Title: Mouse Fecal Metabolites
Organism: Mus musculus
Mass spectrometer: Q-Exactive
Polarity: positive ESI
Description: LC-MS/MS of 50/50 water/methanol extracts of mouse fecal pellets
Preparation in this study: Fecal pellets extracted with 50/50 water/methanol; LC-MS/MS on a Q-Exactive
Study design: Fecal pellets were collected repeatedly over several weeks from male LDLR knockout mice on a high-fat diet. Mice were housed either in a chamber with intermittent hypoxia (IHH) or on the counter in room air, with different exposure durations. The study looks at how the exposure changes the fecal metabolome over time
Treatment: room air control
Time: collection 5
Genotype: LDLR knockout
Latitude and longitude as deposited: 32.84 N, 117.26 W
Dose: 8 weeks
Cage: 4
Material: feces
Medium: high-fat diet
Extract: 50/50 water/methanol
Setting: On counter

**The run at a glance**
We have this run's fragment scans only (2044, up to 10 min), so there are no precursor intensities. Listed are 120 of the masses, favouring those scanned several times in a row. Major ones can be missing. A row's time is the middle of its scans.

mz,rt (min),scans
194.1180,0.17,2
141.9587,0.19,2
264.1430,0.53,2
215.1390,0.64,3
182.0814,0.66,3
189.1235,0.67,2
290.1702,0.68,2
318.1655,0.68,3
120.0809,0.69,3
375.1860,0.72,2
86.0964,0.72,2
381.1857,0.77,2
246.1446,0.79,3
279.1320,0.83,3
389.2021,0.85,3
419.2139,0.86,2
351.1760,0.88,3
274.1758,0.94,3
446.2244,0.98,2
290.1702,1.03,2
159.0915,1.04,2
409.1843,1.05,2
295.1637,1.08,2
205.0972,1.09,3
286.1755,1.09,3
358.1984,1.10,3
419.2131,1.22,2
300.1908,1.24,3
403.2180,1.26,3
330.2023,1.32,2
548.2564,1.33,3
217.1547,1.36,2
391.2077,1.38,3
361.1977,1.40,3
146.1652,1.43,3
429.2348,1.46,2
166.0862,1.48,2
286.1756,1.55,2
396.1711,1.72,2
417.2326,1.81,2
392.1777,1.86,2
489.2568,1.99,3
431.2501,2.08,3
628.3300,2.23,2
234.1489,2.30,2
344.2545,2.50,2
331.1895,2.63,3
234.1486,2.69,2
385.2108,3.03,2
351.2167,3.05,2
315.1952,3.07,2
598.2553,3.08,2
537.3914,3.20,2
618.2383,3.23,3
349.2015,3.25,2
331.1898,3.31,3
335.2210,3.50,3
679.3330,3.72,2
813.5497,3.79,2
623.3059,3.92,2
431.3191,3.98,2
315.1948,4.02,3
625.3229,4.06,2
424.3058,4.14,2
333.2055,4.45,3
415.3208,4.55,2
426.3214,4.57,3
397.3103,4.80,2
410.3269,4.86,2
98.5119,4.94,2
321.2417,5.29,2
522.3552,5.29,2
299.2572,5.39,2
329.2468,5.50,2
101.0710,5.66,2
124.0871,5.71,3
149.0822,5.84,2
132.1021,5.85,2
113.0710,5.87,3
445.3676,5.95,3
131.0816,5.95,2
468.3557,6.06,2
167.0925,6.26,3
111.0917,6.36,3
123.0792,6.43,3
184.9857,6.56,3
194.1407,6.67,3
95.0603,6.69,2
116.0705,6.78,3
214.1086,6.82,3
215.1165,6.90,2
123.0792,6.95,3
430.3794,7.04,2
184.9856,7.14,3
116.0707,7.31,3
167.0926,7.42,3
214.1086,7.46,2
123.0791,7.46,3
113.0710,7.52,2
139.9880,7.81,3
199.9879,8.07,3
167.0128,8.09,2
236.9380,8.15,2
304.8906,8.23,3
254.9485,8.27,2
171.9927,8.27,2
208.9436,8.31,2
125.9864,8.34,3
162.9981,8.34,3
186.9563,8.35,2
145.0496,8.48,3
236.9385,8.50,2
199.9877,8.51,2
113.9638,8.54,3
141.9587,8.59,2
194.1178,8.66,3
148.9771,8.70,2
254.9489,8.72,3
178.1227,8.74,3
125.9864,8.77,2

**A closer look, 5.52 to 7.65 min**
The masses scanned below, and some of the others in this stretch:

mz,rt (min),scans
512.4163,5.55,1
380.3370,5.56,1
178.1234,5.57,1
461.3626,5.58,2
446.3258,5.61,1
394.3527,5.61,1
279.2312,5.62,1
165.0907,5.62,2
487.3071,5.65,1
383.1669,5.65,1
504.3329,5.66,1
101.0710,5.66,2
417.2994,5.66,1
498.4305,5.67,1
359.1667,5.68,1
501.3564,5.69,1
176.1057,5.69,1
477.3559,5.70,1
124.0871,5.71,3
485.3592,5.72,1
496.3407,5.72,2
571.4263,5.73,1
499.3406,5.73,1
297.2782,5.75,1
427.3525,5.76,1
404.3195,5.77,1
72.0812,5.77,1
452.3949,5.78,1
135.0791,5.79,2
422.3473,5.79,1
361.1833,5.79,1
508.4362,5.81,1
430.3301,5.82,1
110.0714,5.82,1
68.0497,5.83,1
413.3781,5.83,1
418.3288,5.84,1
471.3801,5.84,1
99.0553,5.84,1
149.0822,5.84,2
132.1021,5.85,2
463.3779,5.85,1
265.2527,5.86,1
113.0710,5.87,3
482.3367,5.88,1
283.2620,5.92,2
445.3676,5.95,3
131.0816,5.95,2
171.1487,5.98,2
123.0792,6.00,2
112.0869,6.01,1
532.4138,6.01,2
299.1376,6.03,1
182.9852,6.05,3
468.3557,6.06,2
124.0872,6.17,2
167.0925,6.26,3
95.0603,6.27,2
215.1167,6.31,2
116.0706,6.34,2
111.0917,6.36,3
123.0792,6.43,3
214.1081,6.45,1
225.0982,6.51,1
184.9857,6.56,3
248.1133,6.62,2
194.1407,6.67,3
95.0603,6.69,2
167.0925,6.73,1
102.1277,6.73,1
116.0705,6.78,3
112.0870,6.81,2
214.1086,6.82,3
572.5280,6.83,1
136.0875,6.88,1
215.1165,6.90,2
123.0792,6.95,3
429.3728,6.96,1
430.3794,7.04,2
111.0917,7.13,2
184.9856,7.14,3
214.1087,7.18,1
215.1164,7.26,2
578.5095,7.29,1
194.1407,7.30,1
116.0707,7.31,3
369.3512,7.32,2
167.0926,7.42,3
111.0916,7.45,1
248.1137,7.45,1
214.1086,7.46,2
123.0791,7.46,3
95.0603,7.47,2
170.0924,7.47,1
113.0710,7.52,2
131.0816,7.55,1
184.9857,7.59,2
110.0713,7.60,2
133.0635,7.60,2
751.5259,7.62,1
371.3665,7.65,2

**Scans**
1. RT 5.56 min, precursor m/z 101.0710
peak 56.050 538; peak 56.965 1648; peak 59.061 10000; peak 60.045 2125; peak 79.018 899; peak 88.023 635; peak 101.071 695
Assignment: C4H9N2O+; most likely C4H8N2O as [M+H]+. No structure assigned.
Fragment ions:
m/z 56.050 C3H6N+ (loss of CH3NO)
m/z 59.061 C2H7N2+ (loss of C2H2O)
m/z 60.045 C2H6NO+ (loss of C2H3N)
m/z 101.071 precursor
Ranked candidates for C4H8N2O [M+H]+:
N-(1-aminoethenyl)acetamide, C=C(N)NC(C)=O: 0.19
N-(methyliminomethyl)acetamide, CN=CNC(C)=O: 0.07
none of these: 0.74

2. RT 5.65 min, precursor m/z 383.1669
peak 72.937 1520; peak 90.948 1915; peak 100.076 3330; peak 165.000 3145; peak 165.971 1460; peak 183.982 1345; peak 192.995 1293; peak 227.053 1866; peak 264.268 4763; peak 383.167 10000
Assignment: Probably not a sample metabolite as such: iron adduct ion, FeC14H35N2O4S+.

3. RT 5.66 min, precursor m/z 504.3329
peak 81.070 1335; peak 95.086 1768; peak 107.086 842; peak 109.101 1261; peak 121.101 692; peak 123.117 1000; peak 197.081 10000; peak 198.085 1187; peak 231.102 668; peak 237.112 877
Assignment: C29H46NO6+; most likely C29H42O6 as [M+NH4]+. No structure assigned.
Fragment ions:
m/z 81.070 C6H9+
m/z 95.086 C7H11+
m/z 107.086 C8H11+
m/z 109.101 C8H13+
m/z 121.101 C9H13+
m/z 123.117 C9H15+
m/z 197.081 C10H13O4+
m/z 231.102 C14H15O3+
m/z 237.112 C13H17O4+

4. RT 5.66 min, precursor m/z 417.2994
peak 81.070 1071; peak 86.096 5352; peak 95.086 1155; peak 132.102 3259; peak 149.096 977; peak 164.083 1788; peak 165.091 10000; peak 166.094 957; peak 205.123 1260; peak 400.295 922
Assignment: By mass alone: 95.086 C7H11+, 86.096 C5H12N+, 81.070 C6H9+. Often a marker: 86.096 (leucine or isoleucine immonium); isomers are possible.

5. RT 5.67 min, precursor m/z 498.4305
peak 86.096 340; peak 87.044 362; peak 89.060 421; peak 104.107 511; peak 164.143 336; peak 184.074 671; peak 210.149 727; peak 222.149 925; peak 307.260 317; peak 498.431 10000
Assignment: By mass alone: 164.143 C11H18N+, 104.107 C5H14NO+, 89.060 C4H9O2+, 87.044 C4H7O2+, 86.096 C5H12N+. Often a marker: 104.107 (choline), 89.060 (polyethylene glycol unit); isomers are possible.

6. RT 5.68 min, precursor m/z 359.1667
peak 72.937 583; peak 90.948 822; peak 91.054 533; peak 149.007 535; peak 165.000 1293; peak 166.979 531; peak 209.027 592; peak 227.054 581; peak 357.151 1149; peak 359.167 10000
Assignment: Probably not a sample metabolite as such: iron adduct ion, FeC17H34NOCl+.

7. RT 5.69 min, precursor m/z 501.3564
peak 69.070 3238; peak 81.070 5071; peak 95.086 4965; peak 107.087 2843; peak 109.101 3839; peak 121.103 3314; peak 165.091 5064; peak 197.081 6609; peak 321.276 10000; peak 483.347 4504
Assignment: Losses from the precursor: H2O to 483.347. By mass alone: 109.101 C8H13+, 95.086 C7H11+, 81.070 C6H9+, 69.070 C5H9+.

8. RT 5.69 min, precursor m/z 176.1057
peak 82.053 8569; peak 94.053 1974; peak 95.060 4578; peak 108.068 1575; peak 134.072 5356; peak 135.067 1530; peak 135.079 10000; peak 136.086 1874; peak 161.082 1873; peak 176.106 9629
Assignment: Best ion formula, uncertain: C11H14NO+. The call may need more than this one scan.

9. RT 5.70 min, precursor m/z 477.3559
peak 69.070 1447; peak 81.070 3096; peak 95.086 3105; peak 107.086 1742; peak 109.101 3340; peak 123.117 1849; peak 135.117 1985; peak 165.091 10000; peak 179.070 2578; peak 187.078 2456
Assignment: C29H49O5+; most likely C29H48O5 as [M+H]+. No structure assigned. Likely class: Prenol lipids.
Fragment ions:
m/z 69.070 C5H9+
m/z 81.070 C6H9+
m/z 95.086 C7H11+
m/z 107.086 C8H11+
m/z 109.101 C8H13+
m/z 123.117 C9H15+
m/z 135.117 C10H15+
m/z 165.091 C10H13O2+
m/z 179.070 C10H11O3+
Ranked candidates for C29H48O5 [M+H]+:
CC1=C(C)C(=O)C(CCC(C)(O)CCCC(C)CCCC(C)CCCC(C)C(=O)O)=C(C)C1=O: 0.20
none of these: 0.80

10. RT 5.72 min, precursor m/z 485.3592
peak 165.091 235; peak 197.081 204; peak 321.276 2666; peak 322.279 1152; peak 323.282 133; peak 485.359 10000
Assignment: C29H50NaO4+; most likely C29H50O4 as [M+Na]+. No structure assigned. This ion alone may not settle the call.
Fragment ions:
m/z 165.091 C10H13O2+
m/z 197.081 C10H13O4+
m/z 321.276 C19H38NaO2+
m/z 485.359 precursor

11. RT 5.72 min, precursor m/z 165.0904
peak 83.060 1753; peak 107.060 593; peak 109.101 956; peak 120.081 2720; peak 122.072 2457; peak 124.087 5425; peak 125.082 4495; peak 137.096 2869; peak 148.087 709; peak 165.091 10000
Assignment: Losses from the precursor: CO to 137.096. By mass alone: 120.081 C8H10N+, 109.101 C8H13+. Often a marker: 120.081 (phenylalanine immonium); isomers are possible.

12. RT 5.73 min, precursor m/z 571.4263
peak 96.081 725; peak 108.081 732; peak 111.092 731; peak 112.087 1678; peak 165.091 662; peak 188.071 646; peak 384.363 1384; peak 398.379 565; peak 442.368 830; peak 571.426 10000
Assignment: By mass alone: 111.092 C6H11N2+, 108.081 C7H10N+, 96.081 C6H10N+.

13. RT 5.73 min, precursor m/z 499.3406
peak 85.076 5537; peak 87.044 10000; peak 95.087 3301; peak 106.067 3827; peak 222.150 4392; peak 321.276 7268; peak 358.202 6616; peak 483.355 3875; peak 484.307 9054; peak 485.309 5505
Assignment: Elutes with scan 9, and the two masses fit one molecule, C29H48O5, as [M+H]+ there and [M+Na]+ here. Going by this scan only: By mass alone: 95.087 C7H11+, 87.044 C4H7O2+, 85.076 C4H9N2+.

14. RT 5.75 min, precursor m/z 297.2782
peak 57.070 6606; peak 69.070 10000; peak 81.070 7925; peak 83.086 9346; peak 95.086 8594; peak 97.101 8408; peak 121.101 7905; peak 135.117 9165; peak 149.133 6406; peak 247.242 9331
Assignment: Tentatively the lipid FA 18:1 methyl ester (C19H36O2, [M+H]+).
Fragment ions:
m/z 57.070 C4H9+
m/z 69.070 C5H9+
m/z 81.070 C6H9+
m/z 83.086 C6H11+
m/z 95.086 C7H11+
m/z 97.101 C7H13+
m/z 121.101 C9H13+
m/z 135.117 C10H15+
m/z 149.133 C11H17+
m/z 247.242 C18H31+

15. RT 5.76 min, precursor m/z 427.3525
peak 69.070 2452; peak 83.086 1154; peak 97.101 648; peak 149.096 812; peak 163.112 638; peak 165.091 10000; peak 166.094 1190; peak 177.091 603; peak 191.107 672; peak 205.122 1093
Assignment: C29H47O2+; most likely C29H46O2 as [M+H]+. No structure assigned. Likely class: Prenol lipids.
Fragment ions:
m/z 69.070 C5H9+
m/z 83.086 C6H11+
m/z 97.101 C7H13+
m/z 149.096 C10H13O+
m/z 163.112 C11H15O+
m/z 165.091 C10H13O2+
m/z 177.091 C11H13O2+
m/z 191.107 C12H15O2+
m/z 205.122 C13H17O2+
Ranked candidates for C29H46O2 [M+H]+:
CC(C)=CCCC(C)=CCCC(C)CCCC1(C)CCc2c(C)c(O)c(C)c(C)c2O1: 0.49
none of these: 0.51

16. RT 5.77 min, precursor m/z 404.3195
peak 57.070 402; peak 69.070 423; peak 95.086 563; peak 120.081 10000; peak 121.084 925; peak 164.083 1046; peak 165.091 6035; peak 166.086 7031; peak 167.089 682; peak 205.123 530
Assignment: Likely Phe-C16:0, CCCCCCCCCCCCCCCC(=O)NC(Cc1ccccc1)C(=O)O or a close isomer (C25H41NO3, [M+H]+). Likely class: Carboxylic acids and derivatives.
Fragment ions:
m/z 57.070 C4H9+
m/z 69.070 C5H9+
m/z 95.086 C7H11+
m/z 120.081 C8H10N+
m/z 164.083 C10H12O2+•
m/z 165.091 C10H13O2+
m/z 166.086 C9H12NO2+
m/z 205.123 C13H17O2+

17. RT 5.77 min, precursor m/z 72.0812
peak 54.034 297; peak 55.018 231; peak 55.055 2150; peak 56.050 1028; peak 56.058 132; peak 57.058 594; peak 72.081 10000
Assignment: C4H10N+; most likely C4H9N as [M+H]+. No structure assigned.
Fragment ions:
m/z 55.055 C4H7+ (loss of NH3)
m/z 56.050 C3H6N+ (loss of CH4)
m/z 72.081 precursor
Ranked candidates for C4H9N [M+H]+:
Pyrrolidine, C1CCNC1: 0.26
3-Buten-1-amine, C=CCCN: 0.08
cyclopropyl(methanidyl)azanium, [CH2-][NH2+]C1CC1: 0.03
none of these: 0.63

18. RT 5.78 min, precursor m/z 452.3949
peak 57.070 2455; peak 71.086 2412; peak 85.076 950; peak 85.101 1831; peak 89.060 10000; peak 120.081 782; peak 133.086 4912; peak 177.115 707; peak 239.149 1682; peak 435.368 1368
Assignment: Tentatively CCCCCCCCCCCCCCOCCOCCOCCOCCOCCO or a related isomer (C24H50O6, [M+NH4]+). Likely class: Organooxygen compounds. A better scan would help confirm this.
Fragment ions:
m/z 57.070 C4H9+
m/z 71.086 C5H11+
m/z 85.101 C6H13+
m/z 239.149 C10H23O6+
m/z 435.368 C24H51O6+ (loss of NH3)

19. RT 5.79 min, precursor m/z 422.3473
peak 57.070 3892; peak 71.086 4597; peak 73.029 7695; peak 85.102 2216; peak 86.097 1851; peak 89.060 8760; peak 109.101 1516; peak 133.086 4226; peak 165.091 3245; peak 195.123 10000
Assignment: C22H48NO6+; most likely C22H44O6 as [M+NH4]+. No structure assigned.
Fragment ions:
m/z 57.070 C4H9+
m/z 71.086 C5H11+
m/z 73.029 C3H5O2+
m/z 85.102 C6H13+
m/z 109.101 C8H13+
m/z 165.091 C10H13O2+
m/z 195.123 C8H19O5+
Ranked candidates for C22H44O6 [M+NH4]+:
CCCCCCCCCCCCCOCCOCCOCCOCCOC=O (in silico): 0.20
none of these: 0.80

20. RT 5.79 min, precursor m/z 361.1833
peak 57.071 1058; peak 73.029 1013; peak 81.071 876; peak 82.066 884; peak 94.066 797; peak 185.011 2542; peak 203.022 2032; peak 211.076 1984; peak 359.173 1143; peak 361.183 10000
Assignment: Probably not a sample metabolite as such: iron adduct ion, FeC18H31N3O+. A better scan would help confirm this.

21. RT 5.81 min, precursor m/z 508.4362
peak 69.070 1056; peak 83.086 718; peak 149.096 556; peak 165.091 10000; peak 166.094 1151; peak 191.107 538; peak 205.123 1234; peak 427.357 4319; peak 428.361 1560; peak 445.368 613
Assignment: C31H58NO4+; most likely C31H54O4 as [M+NH4]+. No structure assigned.
Fragment ions:
m/z 69.070 C5H9+
m/z 83.086 C6H11+
m/z 149.096 C10H13O+
m/z 165.091 C10H13O2+
m/z 191.107 C12H15O2+
m/z 205.123 C13H17O2+
m/z 427.357 C29H47O2+
m/z 445.368 C29H49O3+

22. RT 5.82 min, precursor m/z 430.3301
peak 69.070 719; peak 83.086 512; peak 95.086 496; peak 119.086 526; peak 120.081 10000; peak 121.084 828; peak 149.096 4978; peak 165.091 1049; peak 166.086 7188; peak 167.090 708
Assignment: C27H44NO3+; most likely C27H43NO3 as [M+H]+. No structure assigned. A better scan would help confirm this.
Fragment ions:
m/z 69.070 C5H9+
m/z 83.086 C6H11+
m/z 95.086 C7H11+
m/z 119.086 C9H11+
m/z 120.081 C8H10N+
m/z 149.096 C10H13O+
m/z 165.091 C10H13O2+
m/z 166.086 C9H12NO2+

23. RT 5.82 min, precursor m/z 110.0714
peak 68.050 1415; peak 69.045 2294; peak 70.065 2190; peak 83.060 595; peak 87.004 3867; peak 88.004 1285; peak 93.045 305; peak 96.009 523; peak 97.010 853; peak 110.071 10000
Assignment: Ion formula C5H8N3+; adduct and structure open.

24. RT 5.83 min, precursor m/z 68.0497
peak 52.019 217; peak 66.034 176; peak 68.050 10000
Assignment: C4H6N+; most likely C4H5N as [M+H]+. No structure assigned.
Fragment ions:
m/z 52.019 C3H2N+ (loss of CH4)
m/z 68.050 precursor
Ranked candidates for C4H5N [M+H]+:
Pyrrole, c1cc[nH]c1: 0.12
none of these: 0.88

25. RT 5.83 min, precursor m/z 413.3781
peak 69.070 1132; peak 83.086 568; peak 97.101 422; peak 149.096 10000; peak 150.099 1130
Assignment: C29H49O+; most likely C29H48O as [M+H]+. No structure assigned. Likely class: Prenol lipids.
Fragment ions:
m/z 69.070 C5H9+
m/z 83.086 C6H11+
m/z 97.101 C7H13+
m/z 149.096 C10H13O+
Ranked candidates for C29H48O [M+H]+:
CC(C)=CCCC(C)CCCC(C)CCCC1(C)CCc2c(C)cc(C)c(C)c2O1 (in silico): 0.10
none of these: 0.90

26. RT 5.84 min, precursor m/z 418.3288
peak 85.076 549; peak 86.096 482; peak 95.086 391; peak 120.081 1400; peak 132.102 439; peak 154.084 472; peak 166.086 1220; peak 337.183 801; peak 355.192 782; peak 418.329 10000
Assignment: Tentatively the lipid FA 20:4 amide of leucine (C26H43NO3, [M+H]+). A better scan would help confirm this.
Fragment ions:
m/z 86.096 C5H12N+
m/z 95.086 C7H11+
m/z 120.081 C8H10N+
m/z 132.102 C6H14NO2+
m/z 166.086 C9H12NO2+
m/z 418.329 precursor

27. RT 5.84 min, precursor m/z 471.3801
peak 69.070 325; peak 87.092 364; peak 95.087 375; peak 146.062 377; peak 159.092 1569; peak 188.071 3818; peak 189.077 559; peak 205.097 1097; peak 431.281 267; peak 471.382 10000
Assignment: By mass alone: 95.087 C7H11+, 87.092 C4H11N2+, 69.070 C5H9+.

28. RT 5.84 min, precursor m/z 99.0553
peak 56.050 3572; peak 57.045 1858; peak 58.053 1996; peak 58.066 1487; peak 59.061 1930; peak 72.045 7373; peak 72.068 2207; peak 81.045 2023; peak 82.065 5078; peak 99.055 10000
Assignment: C4H7N2O+; most likely C4H6N2O as [M+H]+. No structure assigned.
Fragment ions:
m/z 56.050 C3H6N+ (loss of HNCO)
m/z 57.045 C2H5N2+ (loss of C2H2O)
m/z 72.045 C3H6NO+ (loss of HCN)
m/z 81.045 C4H5N2+ (loss of H2O)
m/z 99.055 precursor

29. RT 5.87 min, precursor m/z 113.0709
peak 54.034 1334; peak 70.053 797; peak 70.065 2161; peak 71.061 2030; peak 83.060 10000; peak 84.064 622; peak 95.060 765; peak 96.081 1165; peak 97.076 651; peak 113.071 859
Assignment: C5H9N2O+; most likely C5H8N2O as [M+H]+. No structure assigned.
Fragment ions:
m/z 54.034 C3H4N+ (loss of C2H5NO)
m/z 70.065 C4H8N+ (loss of HNCO)
m/z 71.061 C3H7N2+ (loss of C2H2O)
m/z 83.060 C4H7N2+ (loss of CH2O)
m/z 95.060 C5H7N2+ (loss of H2O)
m/z 113.071 precursor

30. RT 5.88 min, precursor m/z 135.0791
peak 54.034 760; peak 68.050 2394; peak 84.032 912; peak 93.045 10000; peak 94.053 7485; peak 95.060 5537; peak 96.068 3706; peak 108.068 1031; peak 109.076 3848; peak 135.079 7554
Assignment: Losses from the precursor: HCN to 108.068. By mass alone: 95.060 C5H7N2+, 68.050 C4H6N+.

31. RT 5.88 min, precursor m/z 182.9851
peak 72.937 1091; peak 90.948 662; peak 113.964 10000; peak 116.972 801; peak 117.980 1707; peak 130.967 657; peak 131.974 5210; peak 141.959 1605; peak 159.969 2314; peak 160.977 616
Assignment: Reads as inorganic or metal-containing ion.

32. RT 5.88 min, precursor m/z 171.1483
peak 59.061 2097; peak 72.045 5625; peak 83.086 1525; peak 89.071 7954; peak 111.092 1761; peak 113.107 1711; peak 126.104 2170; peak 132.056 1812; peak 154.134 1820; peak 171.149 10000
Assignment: C9H19N2O+; most likely C9H18N2O as [M+H]+. No structure assigned.
Fragment ions:
m/z 59.061 C2H7N2+
m/z 72.045 C3H6NO+ (loss of C6H13N)
m/z 83.086 C6H11+ (loss of C3H8N2O)
m/z 89.071 C3H9N2O+ (loss of C6H10)
m/z 111.092 C6H11N2+ (loss of C3H8O)
m/z 113.107 C6H13N2+ (loss of C3H6O)
m/z 171.149 precursor

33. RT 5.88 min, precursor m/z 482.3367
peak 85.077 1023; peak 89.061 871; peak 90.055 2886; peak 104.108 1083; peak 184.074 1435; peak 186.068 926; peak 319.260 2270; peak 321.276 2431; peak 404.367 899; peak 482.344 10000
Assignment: By mass alone: 104.108 C5H14NO+, 90.055 C3H8NO2+, 89.061 C4H9O2+, 85.077 C4H9N2+. Often a marker: 104.108 (choline), 89.061 (polyethylene glycol unit); isomers are possible.

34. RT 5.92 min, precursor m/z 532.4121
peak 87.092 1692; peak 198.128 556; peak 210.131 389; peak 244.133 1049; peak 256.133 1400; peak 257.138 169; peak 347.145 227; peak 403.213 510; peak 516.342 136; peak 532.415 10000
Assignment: By mass alone: 87.092 C4H11N2+.

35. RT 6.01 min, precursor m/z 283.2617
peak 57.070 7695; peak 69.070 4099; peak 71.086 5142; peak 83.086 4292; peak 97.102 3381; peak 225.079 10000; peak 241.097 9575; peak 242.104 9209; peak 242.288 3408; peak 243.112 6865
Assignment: Ion formula C18H35O2+; adduct and structure open. Some main peaks are unassigned, so the spectrum may be mixed.

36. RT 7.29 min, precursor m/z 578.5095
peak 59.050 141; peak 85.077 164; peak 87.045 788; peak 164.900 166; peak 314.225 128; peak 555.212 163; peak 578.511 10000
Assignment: Probably Cer 34:0;O3, C34H69NO4, as [M+Na]+. This ion alone may not settle the call.
Fragment ions:
m/z 59.050 C3H7O+
m/z 87.045 C4H7O2+
m/z 578.511 precursor

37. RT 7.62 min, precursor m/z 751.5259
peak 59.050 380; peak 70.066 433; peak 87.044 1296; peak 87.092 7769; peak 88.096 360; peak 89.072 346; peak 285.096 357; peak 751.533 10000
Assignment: By mass alone: 87.092 C4H11N2+, 87.044 C4H7O2+, 70.066 C4H8N+.

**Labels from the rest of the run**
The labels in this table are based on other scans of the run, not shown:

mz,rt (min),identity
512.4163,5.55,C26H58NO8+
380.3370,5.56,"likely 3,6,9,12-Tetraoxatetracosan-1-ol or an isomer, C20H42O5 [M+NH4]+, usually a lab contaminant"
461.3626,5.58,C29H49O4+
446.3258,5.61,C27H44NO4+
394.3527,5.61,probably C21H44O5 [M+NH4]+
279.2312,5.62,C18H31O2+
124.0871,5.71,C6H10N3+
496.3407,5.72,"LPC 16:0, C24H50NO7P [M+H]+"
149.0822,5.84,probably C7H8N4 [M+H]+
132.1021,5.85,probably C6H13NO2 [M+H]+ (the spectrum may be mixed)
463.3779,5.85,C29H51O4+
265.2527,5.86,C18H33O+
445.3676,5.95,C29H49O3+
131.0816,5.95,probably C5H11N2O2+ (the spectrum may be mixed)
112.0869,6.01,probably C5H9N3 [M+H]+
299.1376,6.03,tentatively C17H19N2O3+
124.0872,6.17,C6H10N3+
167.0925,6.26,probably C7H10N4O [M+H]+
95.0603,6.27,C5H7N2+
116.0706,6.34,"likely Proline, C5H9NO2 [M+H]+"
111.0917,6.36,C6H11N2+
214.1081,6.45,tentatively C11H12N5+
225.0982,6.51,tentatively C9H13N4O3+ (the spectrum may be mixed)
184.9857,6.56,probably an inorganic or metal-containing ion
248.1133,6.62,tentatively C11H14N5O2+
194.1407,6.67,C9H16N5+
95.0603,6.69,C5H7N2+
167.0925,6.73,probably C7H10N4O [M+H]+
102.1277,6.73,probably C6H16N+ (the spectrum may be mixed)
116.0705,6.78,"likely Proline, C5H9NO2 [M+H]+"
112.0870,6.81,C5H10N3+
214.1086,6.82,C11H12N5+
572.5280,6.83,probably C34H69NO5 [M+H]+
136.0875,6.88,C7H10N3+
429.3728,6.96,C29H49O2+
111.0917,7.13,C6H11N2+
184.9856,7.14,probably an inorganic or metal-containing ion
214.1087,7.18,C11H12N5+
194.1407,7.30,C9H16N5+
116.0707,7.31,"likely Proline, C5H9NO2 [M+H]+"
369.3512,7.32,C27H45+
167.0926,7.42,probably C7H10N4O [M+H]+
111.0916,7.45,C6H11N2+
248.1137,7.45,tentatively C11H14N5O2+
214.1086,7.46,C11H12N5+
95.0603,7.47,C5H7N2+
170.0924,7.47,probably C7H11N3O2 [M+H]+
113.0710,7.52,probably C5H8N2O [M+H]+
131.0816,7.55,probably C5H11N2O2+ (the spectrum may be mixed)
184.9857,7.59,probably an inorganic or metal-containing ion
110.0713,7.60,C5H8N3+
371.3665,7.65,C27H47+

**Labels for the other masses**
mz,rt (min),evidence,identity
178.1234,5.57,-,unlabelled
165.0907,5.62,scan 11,unlabelled
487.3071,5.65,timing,probably [M+H]+ of the molecule that gives 504.3329 (C29H42O6)
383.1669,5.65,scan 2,probably an iron adduct ion
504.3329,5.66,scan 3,probably C29H42O6 [M+NH4]+
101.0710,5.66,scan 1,probably C4H8N2O [M+H]+
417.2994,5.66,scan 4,unlabelled
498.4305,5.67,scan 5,unlabelled
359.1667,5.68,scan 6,probably an iron adduct ion
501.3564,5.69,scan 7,unlabelled
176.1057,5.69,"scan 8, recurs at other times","tentatively C11H14NO+ (perhaps background, or a peak's tail)"
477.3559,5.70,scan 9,probably C29H48O5 [M+H]+
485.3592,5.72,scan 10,probably C29H50O4 [M+Na]+
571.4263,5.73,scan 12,unlabelled
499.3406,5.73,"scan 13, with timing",probably [M+Na]+ of the molecule that gives 477.3559 (C29H48O5)
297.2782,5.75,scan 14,"tentatively FA 18:1 methyl ester, C19H36O2 [M+H]+"
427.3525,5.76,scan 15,probably C29H46O2 [M+H]+
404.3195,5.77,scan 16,"likely Phe-C16:0 or an isomer, C25H41NO3 [M+H]+"
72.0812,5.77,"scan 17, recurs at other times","probably C4H9N [M+H]+ (perhaps background, or a peak's tail)"
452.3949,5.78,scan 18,"tentatively CCCCCCCCCCCCCCOCCOCCOCCOCCOCCO or an isomer, C24H50O6 [M+NH4]+, usually a lab contaminant"
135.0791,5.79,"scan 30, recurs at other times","unlabelled (perhaps background, or a peak's tail)"
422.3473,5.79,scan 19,probably C22H44O6 [M+NH4]+
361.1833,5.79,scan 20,probably an iron adduct ion
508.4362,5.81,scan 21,probably C31H54O4 [M+NH4]+
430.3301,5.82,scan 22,probably C27H43NO3 [M+H]+
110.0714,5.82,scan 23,probably C5H8N3+
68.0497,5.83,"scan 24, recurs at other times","probably C4H5N [M+H]+ (perhaps background, or a peak's tail)"
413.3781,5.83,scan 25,probably C29H48O [M+H]+
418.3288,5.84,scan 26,"tentatively FA 20:4 amide of leucine, C26H43NO3 [M+H]+"
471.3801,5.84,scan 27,unlabelled
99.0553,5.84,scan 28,probably C4H6N2O [M+H]+
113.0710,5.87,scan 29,probably C5H8N2O [M+H]+
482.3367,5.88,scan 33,unlabelled
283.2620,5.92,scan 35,probably C18H35O2+ (the spectrum may be mixed)
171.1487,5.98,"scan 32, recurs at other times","probably C9H18N2O [M+H]+ (perhaps background, or a peak's tail)"
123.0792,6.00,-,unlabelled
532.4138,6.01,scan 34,unlabelled
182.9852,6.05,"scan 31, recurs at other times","probably an inorganic or metal-containing ion (perhaps background, or a peak's tail)"
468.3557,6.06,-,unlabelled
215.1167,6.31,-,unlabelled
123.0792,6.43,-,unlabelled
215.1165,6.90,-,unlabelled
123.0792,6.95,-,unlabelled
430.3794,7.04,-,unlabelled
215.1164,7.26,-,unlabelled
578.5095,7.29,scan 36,"likely Cer 34:0;O3, C34H69NO4 [M+Na]+"
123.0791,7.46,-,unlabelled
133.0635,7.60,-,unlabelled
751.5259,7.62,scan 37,unlabelled

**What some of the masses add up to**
- At 5.66 min, 2 masses probably come from one molecule, C29H42O6: 504.3329 [M+NH4]+ and 487.3071 [M+H]+.
- At 5.70 min, 2 masses probably come from one molecule, C29H48O5: 477.3559 [M+H]+ and 499.3406 [M+Na]+.